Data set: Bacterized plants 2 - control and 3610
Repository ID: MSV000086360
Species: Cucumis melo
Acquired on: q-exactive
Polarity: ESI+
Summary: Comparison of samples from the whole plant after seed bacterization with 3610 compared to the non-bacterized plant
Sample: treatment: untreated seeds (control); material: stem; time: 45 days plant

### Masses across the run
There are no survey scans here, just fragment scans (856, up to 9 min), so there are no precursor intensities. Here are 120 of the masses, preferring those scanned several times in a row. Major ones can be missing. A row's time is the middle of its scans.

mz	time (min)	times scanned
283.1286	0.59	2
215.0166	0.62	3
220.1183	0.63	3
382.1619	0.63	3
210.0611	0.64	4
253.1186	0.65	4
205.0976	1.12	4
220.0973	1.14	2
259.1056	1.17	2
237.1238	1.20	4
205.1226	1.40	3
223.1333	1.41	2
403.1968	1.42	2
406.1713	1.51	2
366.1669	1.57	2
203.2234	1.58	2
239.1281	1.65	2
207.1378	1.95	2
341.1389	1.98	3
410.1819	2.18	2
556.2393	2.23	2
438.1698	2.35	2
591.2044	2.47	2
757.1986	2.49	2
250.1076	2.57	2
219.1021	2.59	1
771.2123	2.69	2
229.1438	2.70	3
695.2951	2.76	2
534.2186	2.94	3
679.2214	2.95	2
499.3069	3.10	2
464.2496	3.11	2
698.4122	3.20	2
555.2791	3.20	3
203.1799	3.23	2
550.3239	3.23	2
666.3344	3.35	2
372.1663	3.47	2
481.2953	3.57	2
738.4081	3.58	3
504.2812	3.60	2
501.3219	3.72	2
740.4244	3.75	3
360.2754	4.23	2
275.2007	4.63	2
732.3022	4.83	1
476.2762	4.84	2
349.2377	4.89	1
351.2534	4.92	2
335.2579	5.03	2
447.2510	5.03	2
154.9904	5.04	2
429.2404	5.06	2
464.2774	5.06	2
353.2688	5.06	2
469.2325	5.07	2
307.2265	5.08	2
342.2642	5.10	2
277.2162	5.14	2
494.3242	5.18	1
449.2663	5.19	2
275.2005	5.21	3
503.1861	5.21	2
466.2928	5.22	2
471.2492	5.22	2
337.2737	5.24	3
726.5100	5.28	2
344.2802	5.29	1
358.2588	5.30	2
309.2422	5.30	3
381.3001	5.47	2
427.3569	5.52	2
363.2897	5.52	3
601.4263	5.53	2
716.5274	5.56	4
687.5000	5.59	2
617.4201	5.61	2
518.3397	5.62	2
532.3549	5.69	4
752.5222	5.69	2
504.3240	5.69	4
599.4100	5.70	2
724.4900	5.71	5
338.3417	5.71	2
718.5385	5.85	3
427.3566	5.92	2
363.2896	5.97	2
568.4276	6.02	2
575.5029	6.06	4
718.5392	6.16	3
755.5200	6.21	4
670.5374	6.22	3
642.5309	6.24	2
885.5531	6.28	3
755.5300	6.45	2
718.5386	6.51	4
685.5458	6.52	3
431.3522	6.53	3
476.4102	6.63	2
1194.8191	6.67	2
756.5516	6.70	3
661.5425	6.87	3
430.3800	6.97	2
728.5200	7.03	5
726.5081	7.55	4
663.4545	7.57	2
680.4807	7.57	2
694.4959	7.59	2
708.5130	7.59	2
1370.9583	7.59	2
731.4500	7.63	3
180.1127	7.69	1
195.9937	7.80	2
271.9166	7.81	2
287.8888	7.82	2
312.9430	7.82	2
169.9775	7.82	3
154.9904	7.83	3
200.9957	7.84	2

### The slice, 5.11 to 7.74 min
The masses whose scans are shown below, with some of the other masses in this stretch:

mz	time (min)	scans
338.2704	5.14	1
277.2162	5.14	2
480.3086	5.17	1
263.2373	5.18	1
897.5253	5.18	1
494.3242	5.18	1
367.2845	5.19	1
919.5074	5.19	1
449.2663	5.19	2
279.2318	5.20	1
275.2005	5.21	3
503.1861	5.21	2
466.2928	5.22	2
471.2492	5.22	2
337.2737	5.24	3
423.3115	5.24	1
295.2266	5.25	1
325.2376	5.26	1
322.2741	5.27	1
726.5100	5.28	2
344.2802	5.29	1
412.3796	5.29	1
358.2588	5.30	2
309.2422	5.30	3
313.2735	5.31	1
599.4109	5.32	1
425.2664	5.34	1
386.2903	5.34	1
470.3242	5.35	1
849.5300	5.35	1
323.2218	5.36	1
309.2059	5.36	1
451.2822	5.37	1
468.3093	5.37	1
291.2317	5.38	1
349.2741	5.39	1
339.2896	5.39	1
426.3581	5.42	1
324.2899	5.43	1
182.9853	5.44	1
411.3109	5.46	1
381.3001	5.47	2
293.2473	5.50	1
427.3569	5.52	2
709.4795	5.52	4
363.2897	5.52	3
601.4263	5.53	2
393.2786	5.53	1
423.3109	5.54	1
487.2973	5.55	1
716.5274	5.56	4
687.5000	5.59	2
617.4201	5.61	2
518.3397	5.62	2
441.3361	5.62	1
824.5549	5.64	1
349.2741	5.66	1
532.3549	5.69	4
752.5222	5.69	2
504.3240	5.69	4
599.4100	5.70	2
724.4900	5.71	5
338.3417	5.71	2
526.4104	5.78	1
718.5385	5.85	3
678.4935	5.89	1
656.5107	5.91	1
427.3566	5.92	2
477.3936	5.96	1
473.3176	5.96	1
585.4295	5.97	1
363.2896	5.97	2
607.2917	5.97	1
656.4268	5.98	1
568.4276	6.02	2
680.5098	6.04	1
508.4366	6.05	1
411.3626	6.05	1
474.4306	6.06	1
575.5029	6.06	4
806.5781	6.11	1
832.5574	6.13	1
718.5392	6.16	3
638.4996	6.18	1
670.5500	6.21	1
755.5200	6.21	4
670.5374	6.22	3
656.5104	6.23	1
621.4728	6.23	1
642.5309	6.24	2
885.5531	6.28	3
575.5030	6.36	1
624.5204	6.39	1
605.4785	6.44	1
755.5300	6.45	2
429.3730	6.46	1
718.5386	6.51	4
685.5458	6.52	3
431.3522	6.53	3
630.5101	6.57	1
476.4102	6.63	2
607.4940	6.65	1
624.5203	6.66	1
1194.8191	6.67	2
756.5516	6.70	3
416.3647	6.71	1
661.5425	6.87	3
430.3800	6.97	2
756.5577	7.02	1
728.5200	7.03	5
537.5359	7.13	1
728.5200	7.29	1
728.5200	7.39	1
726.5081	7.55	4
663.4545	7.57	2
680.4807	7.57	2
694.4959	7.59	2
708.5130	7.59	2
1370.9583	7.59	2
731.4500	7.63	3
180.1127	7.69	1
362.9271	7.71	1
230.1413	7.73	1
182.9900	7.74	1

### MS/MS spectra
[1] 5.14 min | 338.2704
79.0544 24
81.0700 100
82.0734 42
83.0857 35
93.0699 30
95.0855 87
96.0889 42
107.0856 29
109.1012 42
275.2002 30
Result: Low-mass fragments fit 109.1012 C8H13+, 107.0856 C8H11+, 95.0855 C7H11+, 93.0699 C7H9+, 83.0857 C6H11+, 81.0700 C6H9+, 79.0544 C6H7+.

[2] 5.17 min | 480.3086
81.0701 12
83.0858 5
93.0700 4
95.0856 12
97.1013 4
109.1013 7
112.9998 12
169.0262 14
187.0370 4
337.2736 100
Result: C23H47NO7P+; most likely C23H43O7P as [M+NH4]+. No structure assigned. Estimated probability 0.85. Likely class: Glycerophospholipids.
Possible structures for C23H43O7P [M+NH4]+ (probability): CCCCCC=CCC=CCCCCCCCC(=O)OCC(O)COP(=O)(O)OCC, p=0.14; CCCCCC=CCC=CCCCCCCCC(=O)OCC(O)COP(=O)(OC)OC (in silico), p=0.06; CCCCCCC=CCC=CCCCCCCCC(=O)OCC(O)COP(=O)(O)OC (in silico), p=0.04; other, p=0.76
Annotated peaks: 81.0701: C6H9+; 83.0858: C6H11+; 93.0700: C7H9+; 95.0856: C7H11+; 97.1013: C7H13+; 109.1013: C8H13+; 112.9998: CH6O4P+; 169.0262: C4H10O5P+; 337.2736: C21H37O3+

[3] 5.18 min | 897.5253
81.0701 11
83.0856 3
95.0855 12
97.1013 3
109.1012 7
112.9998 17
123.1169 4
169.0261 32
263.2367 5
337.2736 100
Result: C44H83O14P2+; most likely C22H41O7P as [2M+H]+. No structure assigned. This ion alone may not settle the call. Estimated probability 0.83.
Annotated peaks: 81.0701: C6H9+; 95.0855: C7H11+; 109.1012: C8H13+; 112.9998: CH6O4P+; 169.0261: C4H10O5P+; 263.2367: C18H31O+; 337.2736: C21H37O3+

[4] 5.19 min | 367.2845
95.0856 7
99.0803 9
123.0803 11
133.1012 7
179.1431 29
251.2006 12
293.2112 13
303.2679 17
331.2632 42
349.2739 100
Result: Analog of FA 18:2;O; mass difference +70.0419, +C4H6O. Likely C22H38O4, observed as [M+H]+. The link is tentative.
Annotated peaks: 95.0856: C7H11+; 99.0803: C6H11O+; 133.1012: C10H13+; 179.1431: C12H19O+ (loss of C10H20O3); 251.2006: C16H27O2+ (loss of C6H12O2); 293.2112: C18H29O3+ (loss of C4H10O); 303.2679: C21H35O+ (loss of CH2O2 + H2O); 331.2632: C22H35O2+ (loss of 2 H2O); 349.2739: C22H37O3+ (loss of H2O)

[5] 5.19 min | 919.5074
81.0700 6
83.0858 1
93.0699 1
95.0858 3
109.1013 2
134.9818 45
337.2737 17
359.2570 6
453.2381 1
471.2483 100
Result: Appears at about the same time as scan 3, and together they fit one molecule, C22H41O7P, as [2M+H]+ there and [2M+Na]+ here. So this ion is probably C44H82NaO14P2+.
Annotated peaks: 81.0700: C6H9+; 134.9818: CH5NaO4P+; 337.2737: C21H37O3+; 471.2483: C22H41NaO7P+

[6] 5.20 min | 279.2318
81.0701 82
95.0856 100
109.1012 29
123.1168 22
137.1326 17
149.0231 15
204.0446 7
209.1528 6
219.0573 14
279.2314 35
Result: Composition C18H31O2+; not identified further. Estimated probability 1.00. Likely class: Fatty Acyls.
Annotated peaks: 81.0701: C6H9+ (loss of C12H22O2); 95.0856: C7H11+ (loss of C11H20O2); 109.1012: C8H13+ (loss of C10H18O2); 123.1168: C9H15+ (loss of C9H16O2); 137.1326: C10H17+ (loss of C8H14O2); 209.1528: C13H21O2+ (loss of C5H10); 279.2314: precursor

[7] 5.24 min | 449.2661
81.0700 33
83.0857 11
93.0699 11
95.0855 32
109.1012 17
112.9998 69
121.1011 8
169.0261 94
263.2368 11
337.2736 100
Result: Elutes with scan 3, and the two masses fit one molecule, C22H41O7P, as [2M+H]+ there and [M+H]+ here. So this ion is probably C22H42O7P+.
Possible structures for C22H41O7P [M+H]+ (probability): CCCCCC=CCC=CCCCCCCCC(=O)OCC(O)COP(=O)(O)OC, p=0.44; CCCCCC=CCC=CCCCCCCCC(=O)OC(CO)COP(=O)(O)OC (in silico), p=0.05; other, p=0.51
Annotated peaks: 81.0700: C6H9+; 83.0857: C6H11+; 93.0699: C7H9+; 95.0855: C7H11+; 109.1012: C8H13+; 112.9998: CH6O4P+; 169.0261: C4H10O5P+; 263.2368: C18H31O+ (loss of C4H11O6P); 337.2736: C21H37O3+ (loss of CH5O4P)

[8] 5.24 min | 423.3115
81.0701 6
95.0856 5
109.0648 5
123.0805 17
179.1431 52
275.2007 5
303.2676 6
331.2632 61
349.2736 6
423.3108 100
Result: Composition C25H43O5+; not identified further. Estimated probability 0.97.
Annotated peaks: 81.0701: C6H9+; 95.0856: C7H11+; 109.0648: C7H9O+; 123.0805: C8H11O+; 179.1431: C12H19O+; 275.2007: C18H27O2+ (loss of C7H16O3); 303.2676: C21H35O+ (loss of C4H8O4); 331.2632: C22H35O2+ (loss of C3H8O3); 349.2736: C22H37O3+ (loss of C3H6O2); 423.3108: precursor

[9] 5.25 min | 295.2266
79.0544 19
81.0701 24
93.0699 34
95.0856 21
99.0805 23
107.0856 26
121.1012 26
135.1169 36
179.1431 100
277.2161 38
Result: FA 18:3;O, C18H30O3, [M+H]+ (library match). The places of the oxygens and of any double bond are not determined.
Annotated peaks: 79.0544: C6H7+; 81.0701: C6H9+; 93.0699: C7H9+; 95.0856: C7H11+; 99.0805: C6H11O+ (loss of C12H20O2); 107.0856: C8H11+ (loss of C10H20O3); 135.1169: C10H15+ (loss of C8H16O3); 179.1431: C12H19O+ (loss of C6H12O2); 277.2161: C18H29O2+ (loss of H2O)

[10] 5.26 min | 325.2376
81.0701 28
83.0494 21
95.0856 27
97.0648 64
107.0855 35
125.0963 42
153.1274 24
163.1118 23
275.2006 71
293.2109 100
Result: Tentatively the lipid FA 18:3;O2 methyl ester (C19H32O4, [M+H]+). Estimated probability 0.50.
Annotated peaks: 81.0701: C6H9+; 83.0494: C5H7O+; 95.0856: C7H11+; 97.0648: C6H9O+; 107.0855: C8H11+; 125.0963: C8H13O+; 153.1274: C10H17O+ (loss of C9H16O3); 163.1118: C11H15O+ (loss of C8H18O3); 275.2006: C18H27O2+; 293.2109: C18H29O3+ (loss of CH4O)

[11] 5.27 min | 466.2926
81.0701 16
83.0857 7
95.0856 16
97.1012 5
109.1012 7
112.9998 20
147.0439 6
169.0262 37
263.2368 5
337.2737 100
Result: Comes out with scan 3, and the two masses fit one molecule, C22H41O7P, as [2M+H]+ there and [M+NH4]+ here. Tentatively CCCCCC=CCC=CCCCCCCCC(=O)OCC(O)COP(=O)(O)OC or a related isomer (C22H41O7P, [M+NH4]+). Estimated probability 0.52. Likely class: Glycerophospholipids.
Annotated peaks: 81.0701: C6H9+; 83.0857: C6H11+; 95.0856: C7H11+; 97.1012: C7H13+; 109.1012: C8H13+; 112.9998: CH6O4P+; 147.0439: C9H7O2+; 169.0262: C4H10O5P+; 263.2368: C18H31O+; 337.2737: C21H37O3+

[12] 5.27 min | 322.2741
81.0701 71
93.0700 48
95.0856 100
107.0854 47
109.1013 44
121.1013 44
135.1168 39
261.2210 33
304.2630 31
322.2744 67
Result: Tentatively the lipid NAE 18:3 (C20H35NO2, [M+H]+). Estimated probability 0.57.
Annotated peaks: 81.0701: C6H9+; 93.0700: C7H9+; 95.0856: C7H11+; 107.0854: C8H11+; 109.1013: C8H13+; 135.1168: C10H15+ (loss of C10H21NO2); 261.2210: C18H29O+ (loss of C2H7NO); 304.2630: C20H34NO+ (loss of H2O); 322.2744: precursor

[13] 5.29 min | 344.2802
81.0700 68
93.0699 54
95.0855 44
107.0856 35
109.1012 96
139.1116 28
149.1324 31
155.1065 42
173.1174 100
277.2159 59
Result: Composition C19H38NO4+; not identified further. Estimated probability 1.00. Likely class: Fatty Acyls.
Annotated peaks: 81.0700: C6H9+; 93.0699: C7H9+; 95.0855: C7H11+; 107.0856: C8H11+; 109.1012: C8H13+; 139.1116: C9H15O+; 149.1324: C11H17+; 155.1065: C9H15O2+ (loss of C10H23NO2); 173.1174: C9H17O3+ (loss of C10H21NO); 277.2159: C18H29O2+

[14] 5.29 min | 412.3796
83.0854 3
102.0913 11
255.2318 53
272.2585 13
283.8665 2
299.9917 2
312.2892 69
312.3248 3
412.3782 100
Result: C25H50NO3+; most likely C25H49NO3 as [M+H]+. No structure assigned. Estimated probability 0.89. Likely class: Fatty Acyls.
Possible structures for C25H49NO3 [M+H]+ (probability): CCCCCCCCCCCCCC(=O)OCCN1C(C)(C)CC(O)CC1(C)C (in silico), p=0.18; other, p=0.82
Annotated peaks: 102.0913: C5H12NO+; 255.2318: C16H31O2+ (loss of C9H19NO); 272.2585: C16H34NO2+ (loss of C9H16O); 312.2892: C19H38NO2+ (loss of C6H12O); 412.3782: precursor

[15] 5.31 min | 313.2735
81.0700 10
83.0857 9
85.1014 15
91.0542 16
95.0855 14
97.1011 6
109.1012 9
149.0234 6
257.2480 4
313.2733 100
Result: Composition C19H37O3+; not identified further. Estimated probability 1.00.
Annotated peaks: 81.0700: C6H9+; 83.0857: C6H11+; 85.1014: C6H13+; 91.0542: C7H7+; 95.0855: C7H11+; 97.1011: C7H13+; 109.1012: C8H13+; 257.2480: C16H33O2+ (loss of C3H4O); 313.2733: precursor

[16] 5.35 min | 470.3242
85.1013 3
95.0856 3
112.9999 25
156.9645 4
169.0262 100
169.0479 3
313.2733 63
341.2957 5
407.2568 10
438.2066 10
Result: C22H49NO7P+; most likely C22H45O7P as [M+NH4]+. No structure assigned. Estimated probability 0.74. Likely class: Glycerophospholipids.
Possible structures for C22H45O7P [M+NH4]+ (probability): CCCCCCCCCCCCCCCC(=O)OCC(O)COP(=O)(OC)OCC (in silico), p=0.15; CCCCCCCCCCCCCCCCCC(=O)OCC(O)COP(=O)(O)OC, p=0.06; other, p=0.79
Annotated peaks: 112.9999: CH6O4P+; 169.0262: C4H10O5P+; 313.2733: C19H37O3+; 407.2568: C20H40O6P+

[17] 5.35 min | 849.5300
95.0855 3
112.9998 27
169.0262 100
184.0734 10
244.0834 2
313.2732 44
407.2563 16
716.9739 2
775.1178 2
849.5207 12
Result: Ion formula probably C40H83O14P2+. Estimated probability 0.67.
Annotated peaks: 112.9998: CH6O4P+; 169.0262: C4H10O5P+; 313.2732: C19H37O3+; 407.2563: C20H40O6P+; 849.5207: precursor

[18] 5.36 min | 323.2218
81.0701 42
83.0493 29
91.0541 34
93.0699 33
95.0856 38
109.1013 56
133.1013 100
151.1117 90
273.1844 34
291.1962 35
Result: Tentatively the lipid FA 18:4;O2 methyl ester (C19H30O4, [M+H]+). Estimated probability 0.51.
Annotated peaks: 81.0701: C6H9+; 83.0493: C5H7O+; 91.0541: C7H7+; 93.0699: C7H9+; 95.0856: C7H11+; 109.1013: C8H13+; 133.1013: C10H13+ (loss of C9H18O4); 151.1117: C10H15O+ (loss of C9H16O3); 273.1844: C18H25O2+; 291.1962: C18H27O3+ (loss of CH4O)

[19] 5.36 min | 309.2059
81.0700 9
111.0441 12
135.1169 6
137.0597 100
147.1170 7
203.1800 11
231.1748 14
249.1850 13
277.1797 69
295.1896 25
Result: C18H29O4+; most likely C18H28O4 as [M+H]+. No structure assigned. Estimated probability 0.80.
Annotated peaks: 81.0700: C6H9+; 111.0441: C6H7O2+ (loss of C12H22O2); 135.1169: C10H15+ (loss of C8H14O4); 137.0597: C8H9O2+ (loss of C10H20O2); 147.1170: C11H15+ (loss of C7H14O4); 203.1800: C15H23+ (loss of C3H6O4); 231.1748: C16H23O+ (loss of C2H6O3); 249.1850: C16H25O2+ (loss of C2H4O2); 277.1797: C17H25O3+ (loss of CH4O); 295.1896: C17H27O4+ (loss of CH2)

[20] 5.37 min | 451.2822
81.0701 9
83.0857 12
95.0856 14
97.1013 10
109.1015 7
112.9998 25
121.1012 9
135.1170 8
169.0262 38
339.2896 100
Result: Tentatively CCCCCCCCC=CCCCCCCCC(=O)OCC(O)COP(=O)(O)OC or a related isomer (C22H43O7P, [M+H]+). Estimated probability 0.63. Likely class: Glycerophospholipids.
Annotated peaks: 81.0701: C6H9+; 83.0857: C6H11+; 95.0856: C7H11+; 97.1013: C7H13+; 109.1015: C8H13+; 112.9998: CH6O4P+; 135.1170: C10H15+; 169.0262: C4H10O5P+; 339.2896: C21H39O3+ (loss of CH5O4P)

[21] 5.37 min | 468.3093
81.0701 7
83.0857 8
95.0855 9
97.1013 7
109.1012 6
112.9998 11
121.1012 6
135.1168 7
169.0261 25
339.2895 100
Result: Elutes with scan 20, and the two masses fit one molecule, C22H43O7P, as [M+H]+ there and [M+NH4]+ here. So this ion is probably C22H47NO7P+.
Possible structures for C22H43O7P [M+NH4]+ (probability): CCCCCCCCC=CCCCCCCCC(=O)OCC(O)COP(=O)(O)OC, p=0.49; CCCCCCCCC=CCCCCCCCC(=O)OC(CO)COP(=O)(O)OC, p=0.07; other, p=0.44
Annotated peaks: 81.0701: C6H9+; 83.0857: C6H11+; 95.0855: C7H11+; 97.1013: C7H13+; 109.1012: C8H13+; 112.9998: CH6O4P+; 135.1168: C10H15+; 169.0261: C4H10O5P+; 339.2895: C21H39O3+

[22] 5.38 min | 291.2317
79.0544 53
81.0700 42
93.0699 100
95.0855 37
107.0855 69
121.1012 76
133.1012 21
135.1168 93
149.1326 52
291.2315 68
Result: Composition C19H31O2+; not identified further. Estimated probability 1.00. Likely class: Fatty Acyls.
Annotated peaks: 79.0544: C6H7+; 81.0700: C6H9+; 93.0699: C7H9+ (loss of C12H22O2); 95.0855: C7H11+ (loss of C12H20O2); 107.0855: C8H11+ (loss of C11H20O2); 133.1012: C10H13+ (loss of C9H18O2); 135.1168: C10H15+ (loss of C9H16O2); 149.1326: C11H17+ (loss of C8H14O2); 291.2315: precursor

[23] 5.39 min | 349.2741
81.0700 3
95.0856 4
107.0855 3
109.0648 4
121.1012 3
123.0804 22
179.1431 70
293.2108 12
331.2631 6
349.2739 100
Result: Composition C22H37O3+; not identified further. Estimated probability 1.00.
Annotated peaks: 81.0700: C6H9+; 95.0856: C7H11+; 109.0648: C7H9O+; 123.0804: C8H11O+; 179.1431: C12H19O+ (loss of C10H18O2); 293.2108: C18H29O3+ (loss of C4H8); 331.2631: C22H35O2+ (loss of H2O); 349.2739: precursor

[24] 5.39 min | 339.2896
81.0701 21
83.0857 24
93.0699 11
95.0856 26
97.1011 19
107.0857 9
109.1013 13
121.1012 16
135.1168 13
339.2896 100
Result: Composition C21H39O3+; not identified further. Estimated probability 1.00. Likely class: Glycerolipids.
Annotated peaks: 81.0701: C6H9+; 83.0857: C6H11+; 93.0699: C7H9+; 95.0856: C7H11+; 97.1011: C7H13+; 107.0857: C8H11+; 109.1013: C8H13+; 135.1168: C10H15+; 339.2896: precursor

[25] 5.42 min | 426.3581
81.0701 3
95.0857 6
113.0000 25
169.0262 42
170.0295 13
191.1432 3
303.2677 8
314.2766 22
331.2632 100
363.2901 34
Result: Ion formula probably C25H48NO4+. Estimated probability 0.80.
Annotated peaks: 95.0857: C7H11+; 331.2632: C22H35O2+; 363.2901: C23H39O3+

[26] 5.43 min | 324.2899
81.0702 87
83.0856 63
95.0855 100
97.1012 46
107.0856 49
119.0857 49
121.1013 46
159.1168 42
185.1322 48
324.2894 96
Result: Tentatively the lipid NAE 18:2 (C20H37NO2, [M+H]+). This scan alone may not settle the call. Estimated probability 0.67.
Annotated peaks: 81.0702: C6H9+; 83.0856: C6H11+; 95.0855: C7H11+; 97.1012: C7H13+; 107.0856: C8H11+; 119.0857: C9H11+; 159.1168: C12H15+; 324.2894: precursor

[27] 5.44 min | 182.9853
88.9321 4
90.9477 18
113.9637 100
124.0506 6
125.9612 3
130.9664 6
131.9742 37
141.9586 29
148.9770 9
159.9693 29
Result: Reads as inorganic or metal-containing ion. Estimated probability 0.80.

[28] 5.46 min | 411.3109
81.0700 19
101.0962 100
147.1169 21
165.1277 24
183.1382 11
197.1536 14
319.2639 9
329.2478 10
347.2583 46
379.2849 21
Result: Ion formula probably C24H43O5+. Estimated probability 0.89.
Annotated peaks: 81.0700: C6H9+; 101.0962: C6H13O+; 147.1169: C11H15+; 165.1277: C11H17O+; 183.1382: C11H19O2+; 197.1536: C12H21O2+; 319.2639: C21H35O2+ (loss of C3H8O3); 329.2478: C22H33O2+; 347.2583: C22H35O3+; 379.2849: C23H39O4+ (loss of CH4O)

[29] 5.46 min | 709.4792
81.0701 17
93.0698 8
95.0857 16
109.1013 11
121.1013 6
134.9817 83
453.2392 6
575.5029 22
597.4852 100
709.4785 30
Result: C38H71NaO8P+; most likely C38H71O8P as [M+Na]+. No structure assigned. Estimated probability 0.99. Likely class: Glycerophospholipids.
Annotated peaks: 81.0701: C6H9+; 93.0698: C7H9+; 95.0857: C7H11+; 109.1013: C8H13+; 134.9817: CH5NaO4P+; 453.2392: C22H39NaO6P+; 709.4785: precursor

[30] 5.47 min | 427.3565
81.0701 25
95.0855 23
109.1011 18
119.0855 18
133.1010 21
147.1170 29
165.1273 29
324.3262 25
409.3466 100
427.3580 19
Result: Composition C29H47O2+; not identified further. Estimated probability 0.99. Likely class: Steroids and steroid derivatives.
Annotated peaks: 81.0701: C6H9+; 95.0855: C7H11+; 109.1011: C8H13+; 119.0855: C9H11+; 133.1010: C10H13+; 147.1170: C11H15+; 165.1273: C11H17O+; 409.3466: C29H45O+ (loss of H2O); 427.3580: precursor

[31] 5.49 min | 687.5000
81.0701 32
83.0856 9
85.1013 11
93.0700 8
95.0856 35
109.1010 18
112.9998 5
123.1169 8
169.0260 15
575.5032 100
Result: C38H72O8P+; most likely C38H71O8P as [M+H]+. No structure assigned. Estimated probability 0.99.
Annotated peaks: 81.0701: C6H9+; 83.0856: C6H11+; 85.1013: C6H13+; 93.0700: C7H9+; 95.0856: C7H11+; 109.1010: C8H13+; 112.9998: CH6O4P+; 123.1169: C9H15+; 169.0260: C4H10O5P+; 575.5032: C37H67O4+ (loss of CH5O4P)

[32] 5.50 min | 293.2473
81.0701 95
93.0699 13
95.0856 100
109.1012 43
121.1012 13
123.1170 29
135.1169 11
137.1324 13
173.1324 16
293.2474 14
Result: Tentatively the lipid FA 18:3 methyl ester (C19H32O2, [M+H]+). Estimated probability 0.54.
Annotated peaks: 81.0701: C6H9+; 93.0699: C7H9+; 95.0856: C7H11+ (loss of C12H22O2); 109.1012: C8H13+ (loss of C11H20O2); 123.1170: C9H15+ (loss of C10H18O2); 135.1169: C10H15+ (loss of C9H18O2); 137.1324: C10H17+ (loss of C9H16O2); 293.2474: precursor

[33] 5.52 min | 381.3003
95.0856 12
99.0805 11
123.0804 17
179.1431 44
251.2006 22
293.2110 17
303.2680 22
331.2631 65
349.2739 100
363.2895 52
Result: Composition C23H41O4+; not identified further. Estimated probability 0.99.
Annotated peaks: 95.0856: C7H11+; 99.0805: C6H11O+; 123.0804: C8H11O+; 179.1431: C12H19O+; 251.2006: C16H27O2+ (loss of C7H14O2); 293.2110: C18H29O3+ (loss of C5H12O); 303.2680: C21H35O+ (loss of C2H6O3); 331.2631: C22H35O2+; 349.2739: C22H37O3+ (loss of CH4O); 363.2895: C23H39O3+ (loss of H2O)

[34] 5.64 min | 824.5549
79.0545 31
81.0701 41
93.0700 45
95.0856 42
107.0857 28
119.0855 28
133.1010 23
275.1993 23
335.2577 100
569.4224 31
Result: Low-mass fragments fit 133.1010 C10H13+, 119.0855 C9H11+, 107.0857 C8H11+, 95.0856 C7H11+, 93.0700 C7H9+, 81.0701 C6H9+, 79.0545 C6H7+.

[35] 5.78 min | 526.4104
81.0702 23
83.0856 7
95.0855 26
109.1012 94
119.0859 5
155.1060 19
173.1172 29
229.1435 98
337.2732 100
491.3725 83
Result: C30H56NO6+; most likely C30H52O6 as [M+NH4]+. No structure assigned. Estimated probability 1.00.
Annotated peaks: 81.0702: C6H9+; 83.0856: C6H11+; 95.0855: C7H11+; 109.1012: C8H13+; 119.0859: C9H11+; 155.1060: C9H15O2+; 173.1172: C9H17O3+; 229.1435: C12H21O4+; 337.2732: C21H37O3+ (loss of C9H19NO3); 491.3725: C30H51O5+ (loss of H2O + NH3)

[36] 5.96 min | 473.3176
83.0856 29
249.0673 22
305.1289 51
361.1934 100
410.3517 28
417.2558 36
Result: C29H46O3P+; most likely C29H45O3P as [M+H]+. No structure assigned. Estimated probability 0.90.
Possible structures for C29H45O3P [M+H]+ (probability): CC(C)(C)c1ccc(OP(C)(=O)Oc2ccc(C(C)(C)C)cc2C(C)(C)C)c(C(C)(C)C)c1, p=0.25; bis(2,4-ditert-butylphenyl) methyl phosphite, COP(Oc1ccc(C(C)(C)C)cc1C(C)(C)C)Oc1ccc(C(C)(C)C)cc1C(C)(C)C, p=0.14; Cc1cc(C(C)(C)C)c(OP(O)Oc2ccc(C(C)(C)C)cc2C(C)(C)C)c(C(C)(C)C)c1, p=0.11; other, p=0.50
Annotated peaks: 83.0856: C6H11+; 249.0673: C13H14O3P+; 361.1934: C21H30O3P+ (loss of C8H16); 417.2558: C25H38O3P+ (loss of C4H8)

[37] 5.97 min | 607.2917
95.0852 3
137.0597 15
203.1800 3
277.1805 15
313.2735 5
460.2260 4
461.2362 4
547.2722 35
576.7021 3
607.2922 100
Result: Ion formula probably C36H39N4O5+.

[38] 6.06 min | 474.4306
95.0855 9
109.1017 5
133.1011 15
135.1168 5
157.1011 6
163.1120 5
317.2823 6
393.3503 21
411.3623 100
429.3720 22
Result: C31H56NO2+; most likely C31H52O2 as [M+NH4]+. No structure assigned. Estimated probability 0.75.
Annotated peaks: 95.0855: C7H11+; 109.1017: C8H13+; 133.1011: C10H13+; 135.1168: C10H15+; 157.1011: C12H13+; 163.1120: C11H15O+; 393.3503: C29H45+; 411.3623: C29H47O+; 429.3720: C29H49O2+ (loss of C2H7N)

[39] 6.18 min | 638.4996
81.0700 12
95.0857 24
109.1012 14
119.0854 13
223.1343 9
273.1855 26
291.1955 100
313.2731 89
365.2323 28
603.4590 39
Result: Ion formula probably C37H68NO7+.
Annotated peaks: 81.0700: C6H9+; 95.0857: C7H11+; 109.1012: C8H13+; 119.0854: C9H11+; 273.1855: C18H25O2+; 291.1955: C18H27O3+; 313.2731: C19H37O3+; 365.2323: C21H33O5+

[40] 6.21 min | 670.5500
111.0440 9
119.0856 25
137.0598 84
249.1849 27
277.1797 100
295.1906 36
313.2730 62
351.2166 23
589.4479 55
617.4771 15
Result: Low-mass fragments fit 119.0856 C9H11+, 111.0440 C6H7O2+.

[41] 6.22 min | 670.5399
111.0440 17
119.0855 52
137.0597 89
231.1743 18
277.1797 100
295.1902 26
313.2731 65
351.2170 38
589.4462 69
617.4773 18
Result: Low-mass fragments fit 119.0855 C9H11+, 111.0440 C6H7O2+.

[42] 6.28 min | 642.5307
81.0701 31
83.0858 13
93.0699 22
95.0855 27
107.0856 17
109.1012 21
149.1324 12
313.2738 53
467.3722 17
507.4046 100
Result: Ion formula probably C37H72NO7+. Estimated probability 0.51.
Annotated peaks: 81.0701: C6H9+; 83.0858: C6H11+; 93.0699: C7H9+; 95.0855: C7H11+; 107.0856: C8H11+; 109.1012: C8H13+; 149.1324: C11H17+; 313.2738: C19H37O3+; 467.3722: C28H51O5+ (loss of C9H21NO2)

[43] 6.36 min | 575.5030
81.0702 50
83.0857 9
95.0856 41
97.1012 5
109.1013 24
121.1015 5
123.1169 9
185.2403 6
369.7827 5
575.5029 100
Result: Ion formula probably C37H67O4+. This spectrum alone may not be enough to confirm it. Estimated probability 0.81.
Annotated peaks: 81.0702: C6H9+; 83.0857: C6H11+; 95.0856: C7H11+; 97.1012: C7H13+; 109.1013: C8H13+; 123.1169: C9H15+; 575.5029: precursor

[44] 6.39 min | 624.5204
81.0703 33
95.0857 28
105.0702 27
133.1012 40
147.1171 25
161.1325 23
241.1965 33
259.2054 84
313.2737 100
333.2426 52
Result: Ion formula probably C37H70NO6+.
Annotated peaks: 81.0703: C6H9+; 95.0857: C7H11+; 105.0702: C8H9+; 133.1012: C10H13+; 147.1171: C11H15+; 161.1325: C12H17+; 259.2054: C18H27O+; 313.2737: C19H37O3+; 333.2426: C21H33O3+

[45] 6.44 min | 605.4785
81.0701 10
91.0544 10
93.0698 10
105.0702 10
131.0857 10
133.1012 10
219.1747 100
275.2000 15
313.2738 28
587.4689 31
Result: Ion formula probably C37H65O6+.
Annotated peaks: 81.0701: C6H9+; 91.0544: C7H7+; 93.0698: C7H9+; 105.0702: C8H9+; 131.0857: C10H11+; 133.1012: C10H13+; 219.1747: C15H23O+; 275.2000: C18H27O2+; 313.2738: C19H37O3+; 587.4689: C37H63O5+ (loss of H2O)

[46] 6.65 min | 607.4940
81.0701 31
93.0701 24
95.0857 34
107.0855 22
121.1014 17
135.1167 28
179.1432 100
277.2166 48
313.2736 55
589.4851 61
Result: Ion formula probably C37H67O6+.
Annotated peaks: 81.0701: C6H9+; 93.0701: C7H9+; 95.0857: C7H11+; 107.0855: C8H11+; 135.1167: C10H15+; 179.1432: C12H19O+; 277.2166: C18H29O2+; 313.2736: C19H37O3+; 589.4851: C37H65O5+ (loss of H2O)

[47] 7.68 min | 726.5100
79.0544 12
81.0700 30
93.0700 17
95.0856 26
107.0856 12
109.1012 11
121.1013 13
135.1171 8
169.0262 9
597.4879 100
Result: Tentatively CCC=CCC=CCC=CCCCCCCCC(=O)OC(COC(=O)CCCCCCCC=CCC=CCCCCC)COP(=O)(O)OC or a related isomer (C40H69O8P, [M+NH4]+). Estimated probability 0.66. Likely class: Glycerophospholipids.
Annotated peaks: 79.0544: C6H7+; 81.0700: C6H9+; 93.0700: C7H9+; 95.0856: C7H11+; 107.0856: C8H11+; 109.1012: C8H13+; 135.1171: C10H15+; 169.0262: C4H10O5P+

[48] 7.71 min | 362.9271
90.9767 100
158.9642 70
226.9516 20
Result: Reads as salt cluster ion. Estimated probability 0.80.

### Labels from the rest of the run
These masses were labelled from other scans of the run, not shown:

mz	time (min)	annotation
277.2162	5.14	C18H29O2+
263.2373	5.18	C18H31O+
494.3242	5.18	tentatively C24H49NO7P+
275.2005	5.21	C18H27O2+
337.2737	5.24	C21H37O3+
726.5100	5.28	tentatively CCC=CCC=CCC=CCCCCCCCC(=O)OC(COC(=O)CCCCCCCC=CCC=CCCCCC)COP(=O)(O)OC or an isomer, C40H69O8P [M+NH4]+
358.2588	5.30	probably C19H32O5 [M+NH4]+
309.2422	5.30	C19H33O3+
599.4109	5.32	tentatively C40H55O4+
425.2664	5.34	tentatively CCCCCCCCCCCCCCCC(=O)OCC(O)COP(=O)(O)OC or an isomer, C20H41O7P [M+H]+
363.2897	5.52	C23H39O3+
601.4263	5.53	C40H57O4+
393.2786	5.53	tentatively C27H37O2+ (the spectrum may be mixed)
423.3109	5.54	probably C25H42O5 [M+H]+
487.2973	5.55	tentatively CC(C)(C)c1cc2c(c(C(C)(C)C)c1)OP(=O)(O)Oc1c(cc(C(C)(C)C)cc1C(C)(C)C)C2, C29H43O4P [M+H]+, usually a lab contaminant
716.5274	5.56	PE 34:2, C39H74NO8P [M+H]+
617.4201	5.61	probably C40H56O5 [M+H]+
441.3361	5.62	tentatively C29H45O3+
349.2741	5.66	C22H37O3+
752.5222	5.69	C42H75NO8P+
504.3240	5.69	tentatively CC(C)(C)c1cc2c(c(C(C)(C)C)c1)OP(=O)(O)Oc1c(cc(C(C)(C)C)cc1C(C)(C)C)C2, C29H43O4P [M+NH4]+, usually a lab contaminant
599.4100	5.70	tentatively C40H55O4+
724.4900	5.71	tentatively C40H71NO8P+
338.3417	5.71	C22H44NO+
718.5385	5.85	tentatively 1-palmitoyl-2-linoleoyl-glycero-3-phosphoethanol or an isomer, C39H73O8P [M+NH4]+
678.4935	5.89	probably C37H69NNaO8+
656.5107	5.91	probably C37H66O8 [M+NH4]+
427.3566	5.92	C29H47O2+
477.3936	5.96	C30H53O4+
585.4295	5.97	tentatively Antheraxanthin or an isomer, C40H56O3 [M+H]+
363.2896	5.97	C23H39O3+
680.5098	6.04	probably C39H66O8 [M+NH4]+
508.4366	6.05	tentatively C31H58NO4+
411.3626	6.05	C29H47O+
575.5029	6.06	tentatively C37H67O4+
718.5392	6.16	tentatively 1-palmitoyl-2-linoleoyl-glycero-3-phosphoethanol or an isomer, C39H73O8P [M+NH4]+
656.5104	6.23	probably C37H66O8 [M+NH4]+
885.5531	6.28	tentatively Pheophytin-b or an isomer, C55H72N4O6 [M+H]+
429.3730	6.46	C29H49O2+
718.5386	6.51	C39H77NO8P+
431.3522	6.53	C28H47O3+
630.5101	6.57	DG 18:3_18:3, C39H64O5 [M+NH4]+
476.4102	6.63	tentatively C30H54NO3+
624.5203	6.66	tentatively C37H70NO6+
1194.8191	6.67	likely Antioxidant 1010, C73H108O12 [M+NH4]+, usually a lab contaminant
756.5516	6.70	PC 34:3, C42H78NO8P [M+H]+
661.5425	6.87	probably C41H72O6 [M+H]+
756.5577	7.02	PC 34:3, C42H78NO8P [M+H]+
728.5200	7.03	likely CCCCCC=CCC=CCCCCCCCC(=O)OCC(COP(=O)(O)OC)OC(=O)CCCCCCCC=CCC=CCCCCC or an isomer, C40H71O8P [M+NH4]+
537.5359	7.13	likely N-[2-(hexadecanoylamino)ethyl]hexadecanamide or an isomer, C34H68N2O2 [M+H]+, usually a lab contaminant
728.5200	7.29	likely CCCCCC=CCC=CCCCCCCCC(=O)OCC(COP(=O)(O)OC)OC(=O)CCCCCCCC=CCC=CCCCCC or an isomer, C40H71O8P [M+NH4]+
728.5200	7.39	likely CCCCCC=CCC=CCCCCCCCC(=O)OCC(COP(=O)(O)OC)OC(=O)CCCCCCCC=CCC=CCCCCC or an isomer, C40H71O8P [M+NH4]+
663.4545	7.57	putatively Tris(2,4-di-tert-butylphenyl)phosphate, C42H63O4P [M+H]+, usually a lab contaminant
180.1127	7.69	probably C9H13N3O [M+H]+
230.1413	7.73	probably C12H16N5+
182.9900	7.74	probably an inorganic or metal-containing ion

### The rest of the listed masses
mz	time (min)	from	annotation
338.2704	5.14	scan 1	unlabelled
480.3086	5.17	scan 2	probably C23H43O7P [M+NH4]+
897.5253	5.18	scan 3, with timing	probably [2M+H]+ of the molecule that gives 466.2928 (tentatively CCCCCC=CCC=CCCCCCCCC(=O)OCC(O)COP(=O)(O)OC or an isomer)
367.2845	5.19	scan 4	probably C22H38O4 [M+H]+
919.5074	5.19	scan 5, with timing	probably [2M+Na]+ of the molecule that gives 466.2928 (tentatively CCCCCC=CCC=CCCCCCCCC(=O)OCC(O)COP(=O)(O)OC or an isomer)
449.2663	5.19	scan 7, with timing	probably [M+H]+ of the molecule that gives 466.2928 (tentatively CCCCCC=CCC=CCCCCCCCC(=O)OCC(O)COP(=O)(O)OC or an isomer)
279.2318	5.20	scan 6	C18H31O2+
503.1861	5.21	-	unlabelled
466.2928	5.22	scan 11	tentatively CCCCCC=CCC=CCCCCCCCC(=O)OCC(O)COP(=O)(O)OC or an isomer, C22H41O7P [M+NH4]+
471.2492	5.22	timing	probably [M+Na]+ of the molecule that gives 466.2928 (tentatively CCCCCC=CCC=CCCCCCCCC(=O)OCC(O)COP(=O)(O)OC or an isomer)
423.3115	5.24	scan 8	C25H43O5+
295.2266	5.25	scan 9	putatively FA 18:3;O, C18H30O3 [M+H]+
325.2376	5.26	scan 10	tentatively FA 18:3;O2 methyl ester, C19H32O4 [M+H]+
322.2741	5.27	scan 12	tentatively NAE 18:3, C20H35NO2 [M+H]+
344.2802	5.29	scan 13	C19H38NO4+
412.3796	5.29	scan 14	probably C25H49NO3 [M+H]+
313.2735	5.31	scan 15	C19H37O3+
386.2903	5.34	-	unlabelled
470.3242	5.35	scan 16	probably C22H45O7P [M+NH4]+
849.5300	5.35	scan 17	tentatively C40H83O14P2+
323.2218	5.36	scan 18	tentatively FA 18:4;O2 methyl ester, C19H30O4 [M+H]+
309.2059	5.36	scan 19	probably C18H28O4 [M+H]+
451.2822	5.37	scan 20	tentatively CCCCCCCCC=CCCCCCCCC(=O)OCC(O)COP(=O)(O)OC or an isomer, C22H43O7P [M+H]+
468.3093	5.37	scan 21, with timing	probably [M+NH4]+ of the molecule that gives 451.2822 (tentatively CCCCCCCCC=CCCCCCCCC(=O)OCC(O)COP(=O)(O)OC or an isomer)
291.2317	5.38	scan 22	C19H31O2+
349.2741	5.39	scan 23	C22H37O3+
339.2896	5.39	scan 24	C21H39O3+
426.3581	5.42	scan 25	tentatively C25H48NO4+
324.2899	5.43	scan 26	tentatively NAE 18:2, C20H37NO2 [M+H]+
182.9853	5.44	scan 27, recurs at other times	probably an inorganic or metal-containing ion (perhaps background, or a peak's tail)
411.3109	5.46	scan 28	tentatively C24H43O5+
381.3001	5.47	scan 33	C23H41O4+
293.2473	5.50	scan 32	tentatively FA 18:3 methyl ester, C19H32O2 [M+H]+
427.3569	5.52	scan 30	C29H47O2+
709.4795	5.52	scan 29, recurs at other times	probably C38H71O8P [M+Na]+ (perhaps background, or a peak's tail)
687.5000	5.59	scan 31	probably C38H71O8P [M+H]+
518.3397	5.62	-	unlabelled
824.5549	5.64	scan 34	unlabelled
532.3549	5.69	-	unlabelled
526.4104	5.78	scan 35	probably C30H52O6 [M+NH4]+
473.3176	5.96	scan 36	probably C29H45O3P [M+H]+
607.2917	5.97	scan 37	tentatively C36H39N4O5+
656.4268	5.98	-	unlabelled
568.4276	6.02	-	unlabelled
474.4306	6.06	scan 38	probably C31H52O2 [M+NH4]+
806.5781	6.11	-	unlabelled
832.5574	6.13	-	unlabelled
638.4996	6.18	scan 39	tentatively C37H68NO7+
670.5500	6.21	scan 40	unlabelled
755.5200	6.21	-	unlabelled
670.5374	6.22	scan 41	unlabelled
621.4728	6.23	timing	probably [M+H-H2O]+ of the molecule that gives 656.5104 (C37H66O8)
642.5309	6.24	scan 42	tentatively C37H72NO7+
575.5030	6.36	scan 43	tentatively C37H67O4+
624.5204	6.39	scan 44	tentatively C37H70NO6+
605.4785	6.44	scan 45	tentatively C37H65O6+
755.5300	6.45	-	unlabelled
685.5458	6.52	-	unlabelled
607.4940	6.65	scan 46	tentatively C37H67O6+
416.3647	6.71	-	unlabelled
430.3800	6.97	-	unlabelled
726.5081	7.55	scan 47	tentatively CCC=CCC=CCC=CCCCCCCCC(=O)OC(COC(=O)CCCCCCCC=CCC=CCCCCC)COP(=O)(O)OC or an isomer, C40H69O8P [M+NH4]+
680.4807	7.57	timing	probably [M+NH4]+ of the molecule that gives 663.4545 (putatively Tris(2,4-di-tert-butylphenyl)phosphate), usually a lab contaminant
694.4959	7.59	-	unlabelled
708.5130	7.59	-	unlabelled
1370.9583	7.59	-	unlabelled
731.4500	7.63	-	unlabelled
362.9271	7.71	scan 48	probably a salt cluster ion

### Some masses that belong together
- At 5.22 min, 5 masses probably come from one molecule, tentatively CCCCCC=CCC=CCCCCCCCC(=O)OCC(O)COP(=O)(O)OC or an isomer (C22H41O7P): 466.2928 [M+NH4]+, 449.2663 [M+H]+, 471.2492 [M+Na]+, 897.5253 [2M+H]+ and 919.5074 [2M+Na]+.
- At 5.37 min, 2 masses probably come from one molecule, tentatively CCCCCCCCC=CCCCCCCCC(=O)OCC(O)COP(=O)(O)OC or an isomer (C22H43O7P): 451.2822 [M+H]+ and 468.3093 [M+NH4]+.
- At 6.23 min, 2 masses probably come from one molecule, C37H66O8: 656.5104 [M+NH4]+ and 621.4728 [M+H-H2O]+.
- At 7.57 min, 2 masses probably come from one molecule, putatively Tris(2,4-di-tert-butylphenyl)phosphate (C42H63O4P), usually a lab contaminant: 663.4545 [M+H]+ and 680.4807 [M+NH4]+.